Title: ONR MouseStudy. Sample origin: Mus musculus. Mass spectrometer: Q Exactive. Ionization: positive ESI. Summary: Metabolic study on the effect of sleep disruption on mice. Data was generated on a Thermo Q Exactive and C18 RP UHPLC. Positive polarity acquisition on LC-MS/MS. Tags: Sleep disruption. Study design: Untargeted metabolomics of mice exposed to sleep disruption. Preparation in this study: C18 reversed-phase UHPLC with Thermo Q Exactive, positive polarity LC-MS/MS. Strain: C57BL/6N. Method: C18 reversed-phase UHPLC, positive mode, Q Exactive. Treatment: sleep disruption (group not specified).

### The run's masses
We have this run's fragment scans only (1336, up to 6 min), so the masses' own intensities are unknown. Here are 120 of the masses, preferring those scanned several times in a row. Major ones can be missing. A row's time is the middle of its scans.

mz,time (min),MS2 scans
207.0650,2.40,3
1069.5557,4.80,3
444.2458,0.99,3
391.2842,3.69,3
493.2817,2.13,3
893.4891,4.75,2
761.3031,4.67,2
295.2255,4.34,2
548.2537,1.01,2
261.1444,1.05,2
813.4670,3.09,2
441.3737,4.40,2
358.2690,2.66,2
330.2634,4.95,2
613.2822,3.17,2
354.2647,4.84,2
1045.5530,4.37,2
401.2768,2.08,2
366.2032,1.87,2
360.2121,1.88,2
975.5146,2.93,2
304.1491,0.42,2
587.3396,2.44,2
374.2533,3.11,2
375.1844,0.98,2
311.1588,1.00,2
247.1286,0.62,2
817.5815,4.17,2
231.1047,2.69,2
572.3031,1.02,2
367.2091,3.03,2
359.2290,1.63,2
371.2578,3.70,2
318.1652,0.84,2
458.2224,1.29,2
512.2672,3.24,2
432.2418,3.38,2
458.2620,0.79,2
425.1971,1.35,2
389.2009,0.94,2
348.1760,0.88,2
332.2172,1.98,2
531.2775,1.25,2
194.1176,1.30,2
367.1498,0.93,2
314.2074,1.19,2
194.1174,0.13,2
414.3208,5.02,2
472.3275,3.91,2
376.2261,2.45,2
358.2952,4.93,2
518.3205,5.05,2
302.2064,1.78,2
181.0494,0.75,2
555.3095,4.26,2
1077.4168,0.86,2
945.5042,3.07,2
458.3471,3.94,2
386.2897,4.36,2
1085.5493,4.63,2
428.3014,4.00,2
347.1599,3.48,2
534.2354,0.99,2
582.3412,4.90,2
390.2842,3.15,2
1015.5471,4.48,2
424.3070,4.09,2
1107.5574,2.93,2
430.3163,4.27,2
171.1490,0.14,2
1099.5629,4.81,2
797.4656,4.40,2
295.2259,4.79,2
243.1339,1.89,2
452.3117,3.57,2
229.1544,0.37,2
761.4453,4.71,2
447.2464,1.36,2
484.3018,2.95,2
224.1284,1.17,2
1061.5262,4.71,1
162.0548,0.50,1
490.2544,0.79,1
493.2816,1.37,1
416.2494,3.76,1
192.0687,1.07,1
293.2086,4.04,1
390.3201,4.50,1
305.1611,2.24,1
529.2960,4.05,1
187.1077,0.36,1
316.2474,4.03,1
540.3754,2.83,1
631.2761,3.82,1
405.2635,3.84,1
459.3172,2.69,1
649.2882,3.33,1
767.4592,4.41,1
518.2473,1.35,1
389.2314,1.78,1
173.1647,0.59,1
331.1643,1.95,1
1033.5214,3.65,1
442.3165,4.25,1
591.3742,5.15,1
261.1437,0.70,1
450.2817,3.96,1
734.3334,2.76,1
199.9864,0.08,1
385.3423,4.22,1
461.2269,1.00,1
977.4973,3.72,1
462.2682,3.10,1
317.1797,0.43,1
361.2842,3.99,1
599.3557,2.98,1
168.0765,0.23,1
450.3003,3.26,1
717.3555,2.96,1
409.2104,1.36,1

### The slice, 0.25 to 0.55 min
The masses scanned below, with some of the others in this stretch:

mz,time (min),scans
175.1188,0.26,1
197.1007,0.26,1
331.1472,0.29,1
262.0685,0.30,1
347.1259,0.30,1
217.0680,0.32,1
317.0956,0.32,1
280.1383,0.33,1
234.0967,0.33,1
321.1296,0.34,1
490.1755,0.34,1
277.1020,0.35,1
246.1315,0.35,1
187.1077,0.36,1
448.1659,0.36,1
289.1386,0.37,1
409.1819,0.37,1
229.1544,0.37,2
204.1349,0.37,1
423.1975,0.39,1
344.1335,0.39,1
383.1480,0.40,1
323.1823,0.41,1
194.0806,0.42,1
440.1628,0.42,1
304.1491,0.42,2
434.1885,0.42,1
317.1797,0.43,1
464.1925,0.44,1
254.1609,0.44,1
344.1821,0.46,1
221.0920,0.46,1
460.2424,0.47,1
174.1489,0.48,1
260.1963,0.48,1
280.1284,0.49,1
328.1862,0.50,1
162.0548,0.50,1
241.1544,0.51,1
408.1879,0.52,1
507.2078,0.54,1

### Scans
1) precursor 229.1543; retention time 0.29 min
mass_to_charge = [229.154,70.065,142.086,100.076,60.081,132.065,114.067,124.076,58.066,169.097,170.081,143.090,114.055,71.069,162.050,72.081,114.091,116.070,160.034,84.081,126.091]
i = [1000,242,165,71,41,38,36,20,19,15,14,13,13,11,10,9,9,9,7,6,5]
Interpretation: [M]+ of C11H21N2O3; best candidate, uncertain: Tmap, CC(C(=O)N1CCCC1C(=O)[O-])[N+](C)(C)C. Confidence 0.69.
Candidates for C11H20N2O3 [M]+, with the chance of each:
- Tmap, CC(C(=O)N1CCCC1C(=O)[O-])[N+](C)(C)C 69%
- other 31%
Peak formulas, by exact mass:
- 58.066 C3H8N+
- 60.081 C3H10N+
- 70.065 C4H8N+
- 100.076 C5H10NO+
- 114.055 C5H8NO2+
- 124.076 C7H10NO+
- 132.065 C5H10NO3+
- 142.086 C7H12NO2+
- 169.097 C8H13N2O2+
- 170.081 C8H12NO3+
- 229.154 C11H21N2O3+ (precursor)

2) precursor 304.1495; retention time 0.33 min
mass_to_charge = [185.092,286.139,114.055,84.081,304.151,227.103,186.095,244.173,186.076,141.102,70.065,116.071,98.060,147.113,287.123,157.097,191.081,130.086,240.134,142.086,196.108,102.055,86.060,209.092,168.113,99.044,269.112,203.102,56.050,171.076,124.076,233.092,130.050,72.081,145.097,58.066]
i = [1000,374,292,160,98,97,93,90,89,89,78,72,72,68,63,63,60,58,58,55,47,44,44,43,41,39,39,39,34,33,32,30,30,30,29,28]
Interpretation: C12H22N3O6+; most likely C12H21N3O6 as [M+H]+. No structure assigned. Confidence 0.98.
Candidates for C12H21N3O6 [M+H]+, with the chance of each:
- Nicotianamine, NC(CCNC(CCN1CCC1C(=O)O)C(=O)O)C(=O)O 48%
- other 52%
Peak formulas, by exact mass:
- 70.065 C4H8N+
- 84.081 C5H10N+
- 86.060 C4H8NO+
- 98.060 C5H8NO+
- 102.055 C4H8NO2+
- 114.055 C5H8NO2+
- 116.071 C5H10NO2+
- 130.086 C6H12NO2+
- 141.102 C7H13N2O+
- 142.086 C7H12NO2+
- 147.113 C6H15N2O2+
- 157.097 C7H13N2O2+
- 168.113 C8H14N3O+
- 185.092 C8H13N2O3+
- 186.076 C8H12NO4+
- 191.081 C10H11N2O2+
- 196.108 C9H14N3O2+
- 209.092 C10H13N2O3+
- 227.103 C10H15N2O4+
- 240.134 C11H18N3O3+
- 286.139 C12H20N3O5+
- 287.123 C12H19N2O6+
- 304.151 C12H22N3O6+ (precursor)

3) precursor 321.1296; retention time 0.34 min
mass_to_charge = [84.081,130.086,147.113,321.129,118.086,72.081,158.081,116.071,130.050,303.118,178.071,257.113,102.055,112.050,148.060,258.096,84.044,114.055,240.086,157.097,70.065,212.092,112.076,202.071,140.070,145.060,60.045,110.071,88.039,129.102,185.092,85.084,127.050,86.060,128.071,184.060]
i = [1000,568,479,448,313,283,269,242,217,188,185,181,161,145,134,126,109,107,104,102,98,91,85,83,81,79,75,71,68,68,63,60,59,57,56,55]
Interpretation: C12H21N2O8+; most likely C12H20N2O8 as [M+H]+. No structure assigned. This scan alone may not settle the call. Confidence 0.86.
Peak formulas, by exact mass:
- 60.045 C2H6NO+
- 70.065 C4H8N+
- 72.081 C4H10N+
- 84.044 C4H6NO+
- 84.081 C5H10N+
- 86.060 C4H8NO+
- 88.039 C3H6NO2+
- 102.055 C4H8NO2+
- 112.076 C6H10NO+
- 114.055 C5H8NO2+
- 116.071 C5H10NO2+
- 118.086 C5H12NO2+
- 127.050 C5H7N2O2+
- 128.071 C6H10NO2+
- 129.102 C6H13N2O+
- 130.050 C5H8NO3+
- 130.086 C6H12NO2+
- 140.070 C7H10NO2+
- 145.060 C5H9N2O3+
- 147.113 C6H15N2O2+
- 148.060 C5H10NO4+
- 157.097 C7H13N2O2+
- 158.081 C7H12NO3+
- 178.071 C6H12NO5+
- 184.060 C8H10NO4+
- 185.092 C8H13N2O3+
- 202.071 C8H12NO5+
- 212.092 C10H14NO4+
- 240.086 C11H14NO5+
- 257.113 C11H17N2O5+
- 303.118 C12H19N2O7+
- 321.129 C12H21N2O8+ (precursor)

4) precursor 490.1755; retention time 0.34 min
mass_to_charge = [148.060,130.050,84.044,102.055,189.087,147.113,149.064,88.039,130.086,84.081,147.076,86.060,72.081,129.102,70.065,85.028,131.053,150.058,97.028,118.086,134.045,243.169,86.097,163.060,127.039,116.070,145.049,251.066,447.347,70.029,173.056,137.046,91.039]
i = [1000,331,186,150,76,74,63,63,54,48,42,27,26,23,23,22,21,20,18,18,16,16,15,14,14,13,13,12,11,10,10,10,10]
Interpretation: Likely magnesium adduct ion: MgC17H30N4O11+. Confidence 0.56.

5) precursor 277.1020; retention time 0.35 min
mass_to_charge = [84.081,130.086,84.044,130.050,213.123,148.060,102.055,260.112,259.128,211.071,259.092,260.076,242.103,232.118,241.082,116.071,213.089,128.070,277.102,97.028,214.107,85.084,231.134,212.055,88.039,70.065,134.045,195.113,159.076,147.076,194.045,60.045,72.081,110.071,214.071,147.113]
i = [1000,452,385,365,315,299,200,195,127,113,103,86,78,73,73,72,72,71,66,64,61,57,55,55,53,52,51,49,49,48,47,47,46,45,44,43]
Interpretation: [M+H]+ of C10H16N2O7; a weak lead is .gamma.-Glutamyl-L-glutamic Acid, NC(CCC(=O)NC(CCC(=O)O)C(=O)O)C(=O)O or something close to it. Confidence 0.55.
Candidates for C10H16N2O7 [M+H]+, with the chance of each:
- .gamma.-Glutamyl-L-glutamic Acid, NC(CCC(=O)NC(CCC(=O)O)C(=O)O)C(=O)O 33%
- Glu-glu, NC(CCC(=O)O)C(=O)NC(CCC(=O)O)C(=O)O 5%
- other 62%
Peak formulas, by exact mass:
- 60.045 C2H6NO+
- 70.065 C4H8N+
- 72.081 C4H10N+
- 84.044 C4H6NO+
- 84.081 C5H10N+
- 88.039 C3H6NO2+
- 97.028 C5H5O2+
- 102.055 C4H8NO2+
- 116.071 C5H10NO2+
- 128.070 C6H10NO2+
- 130.050 C5H8NO3+
- 130.086 C6H12NO2+
- 134.045 C4H8NO4+
- 147.076 C5H11N2O3+
- 147.113 C6H15N2O2+
- 148.060 C5H10NO4+
- 159.076 C6H11N2O3+
- 194.045 C9H8NO4+
- 211.071 C9H11N2O4+
- 212.055 C9H10NO5+
- 214.071 C9H12NO5+
- 241.082 C10H13N2O5+
- 259.092 C10H15N2O6+
- 260.076 C10H14NO7+
- 277.102 C10H17N2O7+ (precursor)

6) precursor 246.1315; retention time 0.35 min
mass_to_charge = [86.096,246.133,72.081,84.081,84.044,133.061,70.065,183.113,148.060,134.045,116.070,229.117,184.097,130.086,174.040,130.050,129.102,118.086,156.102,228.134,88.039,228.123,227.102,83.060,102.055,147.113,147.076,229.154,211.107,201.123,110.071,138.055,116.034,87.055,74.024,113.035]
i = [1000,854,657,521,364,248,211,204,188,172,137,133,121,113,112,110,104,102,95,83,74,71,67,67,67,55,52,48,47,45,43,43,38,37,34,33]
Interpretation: C11H20NO5+; most likely C11H19NO5 as [M+H]+. No structure assigned. Confidence 0.87. Class: Carboxylic acids and derivatives.
Peak formulas, by exact mass:
- 70.065 C4H8N+
- 72.081 C4H10N+
- 84.044 C4H6NO+
- 84.081 C5H10N+
- 86.096 C5H12N+
- 88.039 C3H6NO2+
- 102.055 C4H8NO2+
- 116.070 C5H10NO2+
- 118.086 C5H12NO2+
- 130.050 C5H8NO3+
- 130.086 C6H12NO2+
- 134.045 C4H8NO4+
- 148.060 C5H10NO4+
- 156.102 C8H14NO2+
- 174.040 C6H8NO5+
- 184.097 C9H14NO3+
- 228.123 C11H18NO4+
- 246.133 C11H20NO5+ (precursor)

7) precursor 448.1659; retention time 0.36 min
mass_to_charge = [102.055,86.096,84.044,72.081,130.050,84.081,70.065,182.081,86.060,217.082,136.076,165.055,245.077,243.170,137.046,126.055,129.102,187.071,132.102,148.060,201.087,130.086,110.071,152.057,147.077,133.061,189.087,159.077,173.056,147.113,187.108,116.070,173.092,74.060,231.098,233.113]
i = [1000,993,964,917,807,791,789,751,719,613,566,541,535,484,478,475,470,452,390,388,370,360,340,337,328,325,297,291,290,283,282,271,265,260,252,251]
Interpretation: Small ions: 173.056 C6H9N2O4+, 159.077 C6H11N2O3+, 147.113 C6H15N2O2+, 137.046 C5H5N4O+, 136.076 C8H10NO+, 132.102 C6H14NO2+, 130.050 C5H8NO3+, 129.102 C6H13N2O+, 126.055 C6H8NO2+, 116.070 C5H10NO2+, 102.055 C4H8NO2+, 86.096 C5H12N+, 86.060 C4H8NO+, 84.081 C5H10N+, 84.044 C4H6NO+, 74.060 C3H8NO+, 72.081 C4H10N+, 70.065 C4H8N+. Candidate ion formulas, none certain: C16H26N5O10+, score 0.11.

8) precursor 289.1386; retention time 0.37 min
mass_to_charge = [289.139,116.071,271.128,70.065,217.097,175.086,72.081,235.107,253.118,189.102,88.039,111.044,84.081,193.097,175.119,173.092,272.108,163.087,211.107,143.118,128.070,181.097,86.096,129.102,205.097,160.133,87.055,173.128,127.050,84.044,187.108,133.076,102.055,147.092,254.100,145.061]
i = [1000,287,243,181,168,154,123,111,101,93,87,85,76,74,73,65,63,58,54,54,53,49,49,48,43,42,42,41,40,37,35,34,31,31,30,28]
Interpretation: C12H21N2O6+; most likely C12H20N2O6 as [M+H]+. No structure assigned. Confidence 0.85. Class: Diazines. This scan alone may not settle the call.
Peak formulas, by exact mass:
- 70.065 C4H8N+
- 72.081 C4H10N+
- 84.044 C4H6NO+
- 84.081 C5H10N+
- 86.096 C5H12N+
- 87.055 C3H7N2O+
- 88.039 C3H6NO2+
- 102.055 C4H8NO2+
- 111.044 C6H7O2+
- 116.071 C5H10NO2+
- 127.050 C5H7N2O2+
- 128.070 C6H10NO2+
- 129.102 C6H13N2O+
- 133.076 C8H9N2+
- 143.118 C7H15N2O+
- 145.061 C5H9N2O3+
- 147.092 C9H11N2+
- 160.133 C8H18NO2+
- 163.087 C9H11N2O+
- 173.092 C7H13N2O3+
- 173.128 C8H17N2O2+
- 175.086 C10H11N2O+
- 181.097 C9H13N2O2+
- 187.108 C8H15N2O3+
- 189.102 C11H13N2O+
- 193.097 C10H13N2O2+
- 205.097 C11H13N2O2+
- 211.107 C10H15N2O3+
- 217.097 C12H13N2O2+
- 235.107 C12H15N2O3+
- 253.118 C12H17N2O4+
- 271.128 C12H19N2O5+
- 289.139 C12H21N2O6+ (precursor)

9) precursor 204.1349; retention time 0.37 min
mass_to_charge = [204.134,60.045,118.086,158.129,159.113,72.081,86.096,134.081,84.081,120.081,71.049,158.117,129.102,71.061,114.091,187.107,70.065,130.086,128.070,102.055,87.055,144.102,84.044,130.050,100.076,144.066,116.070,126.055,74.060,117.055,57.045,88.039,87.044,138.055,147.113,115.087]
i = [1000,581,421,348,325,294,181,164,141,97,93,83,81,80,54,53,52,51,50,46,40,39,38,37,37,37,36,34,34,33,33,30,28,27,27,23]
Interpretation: C8H18N3O3+; most likely C8H17N3O3 as [M+H]+. No structure assigned. Confidence 0.77.
Peak formulas, by exact mass:
- 57.045 C2H5N2+
- 60.045 C2H6NO+
- 70.065 C4H8N+
- 71.049 C4H7O+
- 71.061 C3H7N2+
- 72.081 C4H10N+
- 74.060 C3H8NO+
- 84.044 C4H6NO+
- 84.081 C5H10N+
- 86.096 C5H12N+
- 87.044 C4H7O2+
- 87.055 C3H7N2O+
- 88.039 C3H6NO2+
- 100.076 C5H10NO+
- 102.055 C4H8NO2+
- 114.091 C6H12NO+
- 115.087 C5H11N2O+
- 116.070 C5H10NO2+
- 117.055 C5H9O3+
- 118.086 C5H12NO2+
- 126.055 C6H8NO2+
- 128.070 C6H10NO2+
- 129.102 C6H13N2O+
- 130.050 C5H8NO3+
- 130.086 C6H12NO2+
- 134.081 C5H12NO3+
- 144.066 C6H10NO3+
- 144.102 C7H14NO2+
- 147.113 C6H15N2O2+
- 158.129 C7H16N3O+
- 159.113 C7H15N2O2+
- 187.107 C8H15N2O3+
- 204.134 C8H18N3O3+ (precursor)

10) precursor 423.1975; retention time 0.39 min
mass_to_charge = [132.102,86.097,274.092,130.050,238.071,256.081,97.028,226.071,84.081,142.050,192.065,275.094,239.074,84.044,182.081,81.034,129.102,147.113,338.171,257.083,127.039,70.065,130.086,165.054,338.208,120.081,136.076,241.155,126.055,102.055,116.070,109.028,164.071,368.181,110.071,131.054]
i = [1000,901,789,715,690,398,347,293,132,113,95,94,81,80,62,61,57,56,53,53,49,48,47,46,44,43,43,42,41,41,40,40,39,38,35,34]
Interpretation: C17H31N2O10+; most likely C17H30N2O10 as [M+H]+. No structure assigned. This scan alone may not settle the call. Confidence 0.83.
Candidates for C17H30N2O10 [M+H]+, with the chance of each:
- N-Fructosyl isoleucylglutamate, CCC(C)C(NCC1(O)OCC(O)C(O)C1O)C(=O)NC(CCC(=O)O)C(=O)O 11%
- CC(C)CC(NCC(=O)C(O)C(O)C(O)CO)C(=O)NC(CCC(=O)O)C(=O)O (in silico) 8%
- other 81%
Peak formulas, by exact mass:
- 70.065 C4H8N+
- 81.034 C5H5O+
- 84.044 C4H6NO+
- 84.081 C5H10N+
- 86.097 C5H12N+
- 97.028 C5H5O2+
- 102.055 C4H8NO2+
- 116.070 C5H10NO2+
- 120.081 C8H10N+
- 126.055 C6H8NO2+
- 127.039 C6H7O3+
- 129.102 C6H13N2O+
- 130.050 C5H8NO3+
- 130.086 C6H12NO2+
- 132.102 C6H14NO2+
- 136.076 C8H10NO+
- 142.050 C6H8NO3+
- 147.113 C6H15N2O2+
- 165.054 C9H9O3+
- 182.081 C9H12NO3+
- 192.065 C10H10NO3+
- 226.071 C10H12NO5+
- 241.155 C12H21N2O3+
- 274.092 C11H16NO7+

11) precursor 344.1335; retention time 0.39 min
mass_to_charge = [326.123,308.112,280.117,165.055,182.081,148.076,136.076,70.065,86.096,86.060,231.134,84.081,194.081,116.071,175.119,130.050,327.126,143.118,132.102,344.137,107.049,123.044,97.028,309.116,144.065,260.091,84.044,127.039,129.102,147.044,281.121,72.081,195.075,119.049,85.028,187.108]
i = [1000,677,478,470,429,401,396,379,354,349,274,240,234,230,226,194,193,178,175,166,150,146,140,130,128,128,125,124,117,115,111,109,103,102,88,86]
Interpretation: [M+H]+ of C15H21NO8; probably N-Fructosyl tyrosine, O=C(O)C(Cc1ccc(O)cc1)NCC1(O)OC(CO)C(O)C1O or a near isomer. Confidence 0.83.
Candidates for C15H21NO8 [M+H]+, with the chance of each:
- N-Fructosyl tyrosine, O=C(O)C(Cc1ccc(O)cc1)NCC1(O)OC(CO)C(O)C1O 49%
- N-(1-deoxy-fructopyranos-1-yl)-tyrosine betaine, O=C(O)C(Cc1ccc(O)cc1)NCC1(O)OCC(O)C(O)C1O 18%
- O=C(O)C(Cc1ccc(O)cc1)NCC(=O)C(O)C(O)C(O)CO 13%
- NC(Cc1ccc(O)cc1)C(=O)OCC1OC(O)(CO)C(O)C1O 4%
- O=C(O)C(Cc1ccc(O)cc1)NC1(CO)OC(CO)C(O)C1O 4%
- other 12%
Peak formulas, by exact mass:
- 70.065 C4H8N+
- 72.081 C4H10N+
- 84.044 C4H6NO+
- 84.081 C5H10N+
- 85.028 C4H5O2+
- 86.060 C4H8NO+
- 86.096 C5H12N+
- 97.028 C5H5O2+
- 107.049 C7H7O+
- 116.071 C5H10NO2+
- 119.049 C8H7O+
- 123.044 C7H7O2+
- 127.039 C6H7O3+
- 130.050 C5H8NO3+
- 132.102 C6H14NO2+
- 136.076 C8H10NO+
- 144.065 C6H10NO3+
- 147.044 C9H7O2+
- 148.076 C9H10NO+
- 165.055 C9H9O3+
- 182.081 C9H12NO3+
- 194.081 C10H12NO3+
- 260.091 C14H14NO4+
- 280.117 C14H18NO5+
- 308.112 C15H18NO6+
- 326.123 C15H20NO7+
- 344.137 C15H22NO8+ (precursor)

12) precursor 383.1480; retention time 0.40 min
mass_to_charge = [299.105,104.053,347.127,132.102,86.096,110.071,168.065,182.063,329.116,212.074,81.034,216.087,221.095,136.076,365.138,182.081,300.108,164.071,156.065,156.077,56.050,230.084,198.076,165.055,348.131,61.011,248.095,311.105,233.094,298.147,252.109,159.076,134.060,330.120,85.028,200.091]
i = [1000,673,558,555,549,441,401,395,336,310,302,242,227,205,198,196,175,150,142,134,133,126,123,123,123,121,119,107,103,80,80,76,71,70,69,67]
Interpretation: C14H27N2O8S+; most likely C14H26N2O8S as [M+H]+. No structure assigned. Confidence 0.86.
Candidates for C14H26N2O8S [M+H]+, with the chance of each:
- CSCCC(NCC(=O)C(O)C(O)C(O)CO)C(=O)NC(C)C(=O)O (in silico) 15%
- other 85%
Peak formulas, by exact mass:
- 56.050 C3H6N+
- 61.011 C2H5S+
- 81.034 C5H5O+
- 85.028 C4H5O2+
- 86.096 C5H12N+
- 104.053 C4H10NS+
- 132.102 C6H14NO2+
- 134.060 C8H8NO+
- 136.076 C8H10NO+
- 156.065 C7H10NO3+
- 159.076 C6H11N2O3+
- 164.071 C9H10NO2+
- 165.055 C9H9O3+
- 168.065 C8H10NO3+
- 182.063 C9H12NOS+
- 182.081 C9H12NO3+
- 198.076 C9H12NO4+
- 200.091 C9H14NO4+
- 216.087 C9H14NO5+
- 221.095 C8H17N2O3S+
- 230.084 C10H16NO3S+
- 233.094 C9H17N2O3S+
- 248.095 C10H18NO4S+
- 252.109 C9H18NO7+
- 299.105 C13H19N2O4S+
- 311.105 C14H19N2O4S+
- 329.116 C14H21N2O5S+
- 347.127 C14H23N2O6S+
- 365.138 C14H25N2O7S+

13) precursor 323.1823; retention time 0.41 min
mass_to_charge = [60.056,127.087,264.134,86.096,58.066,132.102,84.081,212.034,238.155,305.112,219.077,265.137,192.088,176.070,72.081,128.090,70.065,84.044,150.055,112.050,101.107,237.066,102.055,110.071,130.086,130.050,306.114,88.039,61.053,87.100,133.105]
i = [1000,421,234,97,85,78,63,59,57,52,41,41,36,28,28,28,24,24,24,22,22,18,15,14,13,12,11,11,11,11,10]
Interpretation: Tentative composition C14H23N6O3+. Confidence 0.58.
Peak formulas, by exact mass:
- 58.066 C3H8N+
- 84.081 C5H10N+
- 86.096 C5H12N+
- 127.087 C6H11N2O+
- 132.102 C6H14NO2+
- 219.077 C11H11N2O3+
- 238.155 C12H20N3O2+
- 264.134 C13H18N3O3+

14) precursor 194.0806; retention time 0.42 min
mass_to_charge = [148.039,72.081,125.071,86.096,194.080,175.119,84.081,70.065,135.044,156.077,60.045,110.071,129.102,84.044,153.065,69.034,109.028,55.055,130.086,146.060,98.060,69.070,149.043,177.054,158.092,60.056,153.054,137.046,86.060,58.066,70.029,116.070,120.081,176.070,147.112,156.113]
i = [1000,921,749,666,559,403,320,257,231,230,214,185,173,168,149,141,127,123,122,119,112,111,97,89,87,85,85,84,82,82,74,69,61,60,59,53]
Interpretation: Tentative composition C10H12NO3+. May be an in-source fragment.

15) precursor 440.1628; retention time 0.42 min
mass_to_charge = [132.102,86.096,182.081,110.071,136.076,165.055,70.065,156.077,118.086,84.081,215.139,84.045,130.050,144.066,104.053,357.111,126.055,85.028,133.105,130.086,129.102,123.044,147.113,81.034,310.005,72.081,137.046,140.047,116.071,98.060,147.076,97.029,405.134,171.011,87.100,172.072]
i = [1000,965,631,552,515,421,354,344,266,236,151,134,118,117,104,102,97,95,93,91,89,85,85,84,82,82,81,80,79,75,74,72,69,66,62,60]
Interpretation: Tentative composition C17H27N3NaO9+. Another ion of the same compound would help confirm this. Confidence 0.67.
Peak formulas, by exact mass:
- 70.065 C4H8N+
- 72.081 C4H10N+
- 81.034 C5H5O+
- 84.045 C4H6NO+
- 84.081 C5H10N+
- 85.028 C4H5O2+
- 86.096 C5H12N+
- 97.029 C5H5O2+
- 98.060 C5H8NO+
- 110.071 C5H8N3+
- 116.071 C5H10NO2+
- 118.086 C5H12NO2+
- 123.044 C7H7O2+
- 126.055 C6H8NO2+
- 129.102 C6H13N2O+
- 130.050 C5H8NO3+
- 130.086 C6H12NO2+
- 132.102 C6H14NO2+
- 136.076 C8H10NO+
- 140.047 C8H7NNa+
- 144.066 C6H10NO3+
- 147.076 C5H11N2O3+
- 147.113 C6H15N2O2+
- 156.077 C6H10N3O2+
- 165.055 C9H9O3+
- 172.072 C6H10N3O3+
- 182.081 C9H12NO3+
- 215.139 C10H19N2O3+

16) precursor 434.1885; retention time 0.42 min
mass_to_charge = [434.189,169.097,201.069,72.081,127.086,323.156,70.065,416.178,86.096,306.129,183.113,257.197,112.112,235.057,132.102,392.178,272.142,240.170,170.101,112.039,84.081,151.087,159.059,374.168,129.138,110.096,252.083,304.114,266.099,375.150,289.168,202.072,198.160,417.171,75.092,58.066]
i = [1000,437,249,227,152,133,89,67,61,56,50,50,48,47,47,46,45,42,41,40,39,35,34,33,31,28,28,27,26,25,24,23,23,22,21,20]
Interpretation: C17H32N5O4S2+; most likely C17H31N5O4S2 as [M+H]+. No structure assigned. Confidence 0.87.
Peak formulas, by exact mass:
- 58.066 C3H8N+
- 70.065 C4H8N+
- 72.081 C4H10N+
- 75.092 C3H11N2+
- 84.081 C5H10N+
- 86.096 C5H12N+
- 110.096 C7H12N+
- 112.039 C5H6NO2+
- 112.112 C7H14N+
- 127.086 C6H11N2O+
- 129.138 C7H17N2+
- 132.102 C6H14NO2+
- 151.087 C8H11N2O+
- 159.059 C6H11N2OS+
- 169.097 C8H13N2O2+
- 183.113 C9H15N2O2+
- 198.160 C10H20N3O+
- 240.170 C12H22N3O2+
- 257.197 C12H25N4O2+
- 266.099 C9H20N3O2S2+
- 272.142 C12H22N3O2S+
- 289.168 C12H25N4O2S+
- 304.114 C12H22N3O2S2+
- 306.129 C12H24N3O2S2+
- 323.156 C12H27N4O2S2+
- 374.168 C15H28N5O2S2+
- 375.150 C15H27N4O3S2+
- 392.178 C15H30N5O3S2+
- 416.178 C17H30N5O3S2+
- 434.189 C17H32N5O4S2+ (precursor)

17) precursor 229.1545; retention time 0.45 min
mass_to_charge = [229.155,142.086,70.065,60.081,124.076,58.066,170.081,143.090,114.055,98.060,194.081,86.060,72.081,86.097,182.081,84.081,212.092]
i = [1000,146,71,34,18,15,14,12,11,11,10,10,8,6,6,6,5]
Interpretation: [M]+ of C11H21N2O3; best candidate, uncertain: Tmap, CC(C(=O)N1CCCC1C(=O)[O-])[N+](C)(C)C. Confidence 0.70.
Candidates for C11H20N2O3 [M]+, with the chance of each:
- Tmap, CC(C(=O)N1CCCC1C(=O)[O-])[N+](C)(C)C 70%
- other 30%
Peak formulas, by exact mass:
- 58.066 C3H8N+
- 60.081 C3H10N+
- 70.065 C4H8N+
- 72.081 C4H10N+
- 84.081 C5H10N+
- 86.060 C4H8NO+
- 86.097 C5H12N+
- 98.060 C5H8NO+
- 114.055 C5H8NO2+
- 124.076 C7H10NO+
- 142.086 C7H12NO2+
- 170.081 C8H12NO3+
- 229.155 C11H21N2O3+ (precursor)

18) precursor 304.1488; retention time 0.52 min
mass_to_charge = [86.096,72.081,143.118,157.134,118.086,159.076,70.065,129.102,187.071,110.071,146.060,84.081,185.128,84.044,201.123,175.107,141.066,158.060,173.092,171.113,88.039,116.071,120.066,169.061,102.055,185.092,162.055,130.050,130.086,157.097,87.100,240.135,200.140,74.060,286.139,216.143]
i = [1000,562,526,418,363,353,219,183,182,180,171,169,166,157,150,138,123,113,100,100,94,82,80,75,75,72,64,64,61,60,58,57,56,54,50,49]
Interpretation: C12H22N3O6+; most likely C12H21N3O6 as [M+H]+. No structure assigned. Confidence 0.97.
Peak formulas, by exact mass:
- 70.065 C4H8N+
- 72.081 C4H10N+
- 74.060 C3H8NO+
- 84.044 C4H6NO+
- 84.081 C5H10N+
- 86.096 C5H12N+
- 88.039 C3H6NO2+
- 102.055 C4H8NO2+
- 110.071 C5H8N3+
- 116.071 C5H10NO2+
- 118.086 C5H12NO2+
- 120.066 C4H10NO3+
- 129.102 C6H13N2O+
- 130.050 C5H8NO3+
- 130.086 C6H12NO2+
- 141.066 C6H9N2O2+
- 143.118 C7H15N2O+
- 146.060 C9H8NO+
- 157.097 C7H13N2O2+
- 157.134 C8H17N2O+
- 158.060 C10H8NO+
- 159.076 C6H11N2O3+
- 162.055 C9H8NO2+
- 169.061 C7H9N2O3+
- 171.113 C8H15N2O2+
- 173.092 C7H13N2O3+
- 175.107 C7H15N2O3+
- 185.092 C8H13N2O3+
- 185.128 C9H17N2O2+
- 187.071 C7H11N2O4+
- 200.140 C9H18N3O2+
- 201.123 C9H17N2O3+
- 240.135 C11H18N3O3+
- 286.139 C12H20N3O5+

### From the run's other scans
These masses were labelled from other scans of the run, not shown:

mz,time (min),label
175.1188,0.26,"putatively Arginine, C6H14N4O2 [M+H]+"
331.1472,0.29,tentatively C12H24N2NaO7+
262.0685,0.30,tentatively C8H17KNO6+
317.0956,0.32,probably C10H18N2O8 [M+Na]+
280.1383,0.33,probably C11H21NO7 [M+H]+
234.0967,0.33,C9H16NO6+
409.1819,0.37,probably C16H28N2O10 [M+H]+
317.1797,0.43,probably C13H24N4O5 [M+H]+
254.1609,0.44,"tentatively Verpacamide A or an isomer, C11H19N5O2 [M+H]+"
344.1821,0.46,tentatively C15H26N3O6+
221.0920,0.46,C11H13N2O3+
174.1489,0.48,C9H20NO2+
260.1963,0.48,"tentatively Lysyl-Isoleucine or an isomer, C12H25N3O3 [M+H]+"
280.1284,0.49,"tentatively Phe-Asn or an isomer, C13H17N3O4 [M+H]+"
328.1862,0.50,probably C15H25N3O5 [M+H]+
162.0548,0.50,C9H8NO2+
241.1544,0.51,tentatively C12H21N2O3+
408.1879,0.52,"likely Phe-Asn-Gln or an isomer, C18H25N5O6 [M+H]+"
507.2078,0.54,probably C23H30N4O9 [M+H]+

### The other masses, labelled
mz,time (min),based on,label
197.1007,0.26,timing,probably [M+Na]+ of the molecule that gives 175.1188 (putatively Arginine)
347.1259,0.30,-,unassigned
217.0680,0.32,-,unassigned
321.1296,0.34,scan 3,probably C12H20N2O8 [M+H]+
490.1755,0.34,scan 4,probably a magnesium adduct ion
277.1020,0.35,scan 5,"tentatively .gamma.-Glutamyl-L-glutamic Acid or an isomer, C10H16N2O7 [M+H]+"
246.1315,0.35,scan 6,probably C11H19NO5 [M+H]+
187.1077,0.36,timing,probably [M+H-NH3]+ of the molecule that gives 204.1349 (C8H17N3O3)
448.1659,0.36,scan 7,unassigned
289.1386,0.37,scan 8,probably C12H20N2O6 [M+H]+
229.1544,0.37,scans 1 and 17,"tentatively Tmap, C11H21N2O3 [M]+"
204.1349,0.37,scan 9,probably C8H17N3O3 [M+H]+
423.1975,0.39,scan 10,probably C17H30N2O10 [M+H]+
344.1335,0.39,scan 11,"likely N-Fructosyl tyrosine or an isomer, C15H21NO8 [M+H]+"
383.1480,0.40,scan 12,probably C14H26N2O8S [M+H]+
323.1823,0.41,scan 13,tentatively C14H23N6O3+
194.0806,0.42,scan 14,tentatively C10H12NO3+
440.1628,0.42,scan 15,tentatively C17H27N3NaO9+
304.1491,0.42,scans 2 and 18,probably C12H21N3O6 [M+H]+
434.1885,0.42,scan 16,probably C17H31N5O4S2 [M+H]+
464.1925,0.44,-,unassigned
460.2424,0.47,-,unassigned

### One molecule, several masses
- At 0.26 min, 2 masses probably come from one molecule, putatively Arginine (C6H14N4O2): 175.1188 [M+H]+ and 197.1007 [M+Na]+.
- At 0.37 min, 2 masses probably come from one molecule, C8H17N3O3: 204.1349 [M+H]+ and 187.1077 [M+H-NH3]+.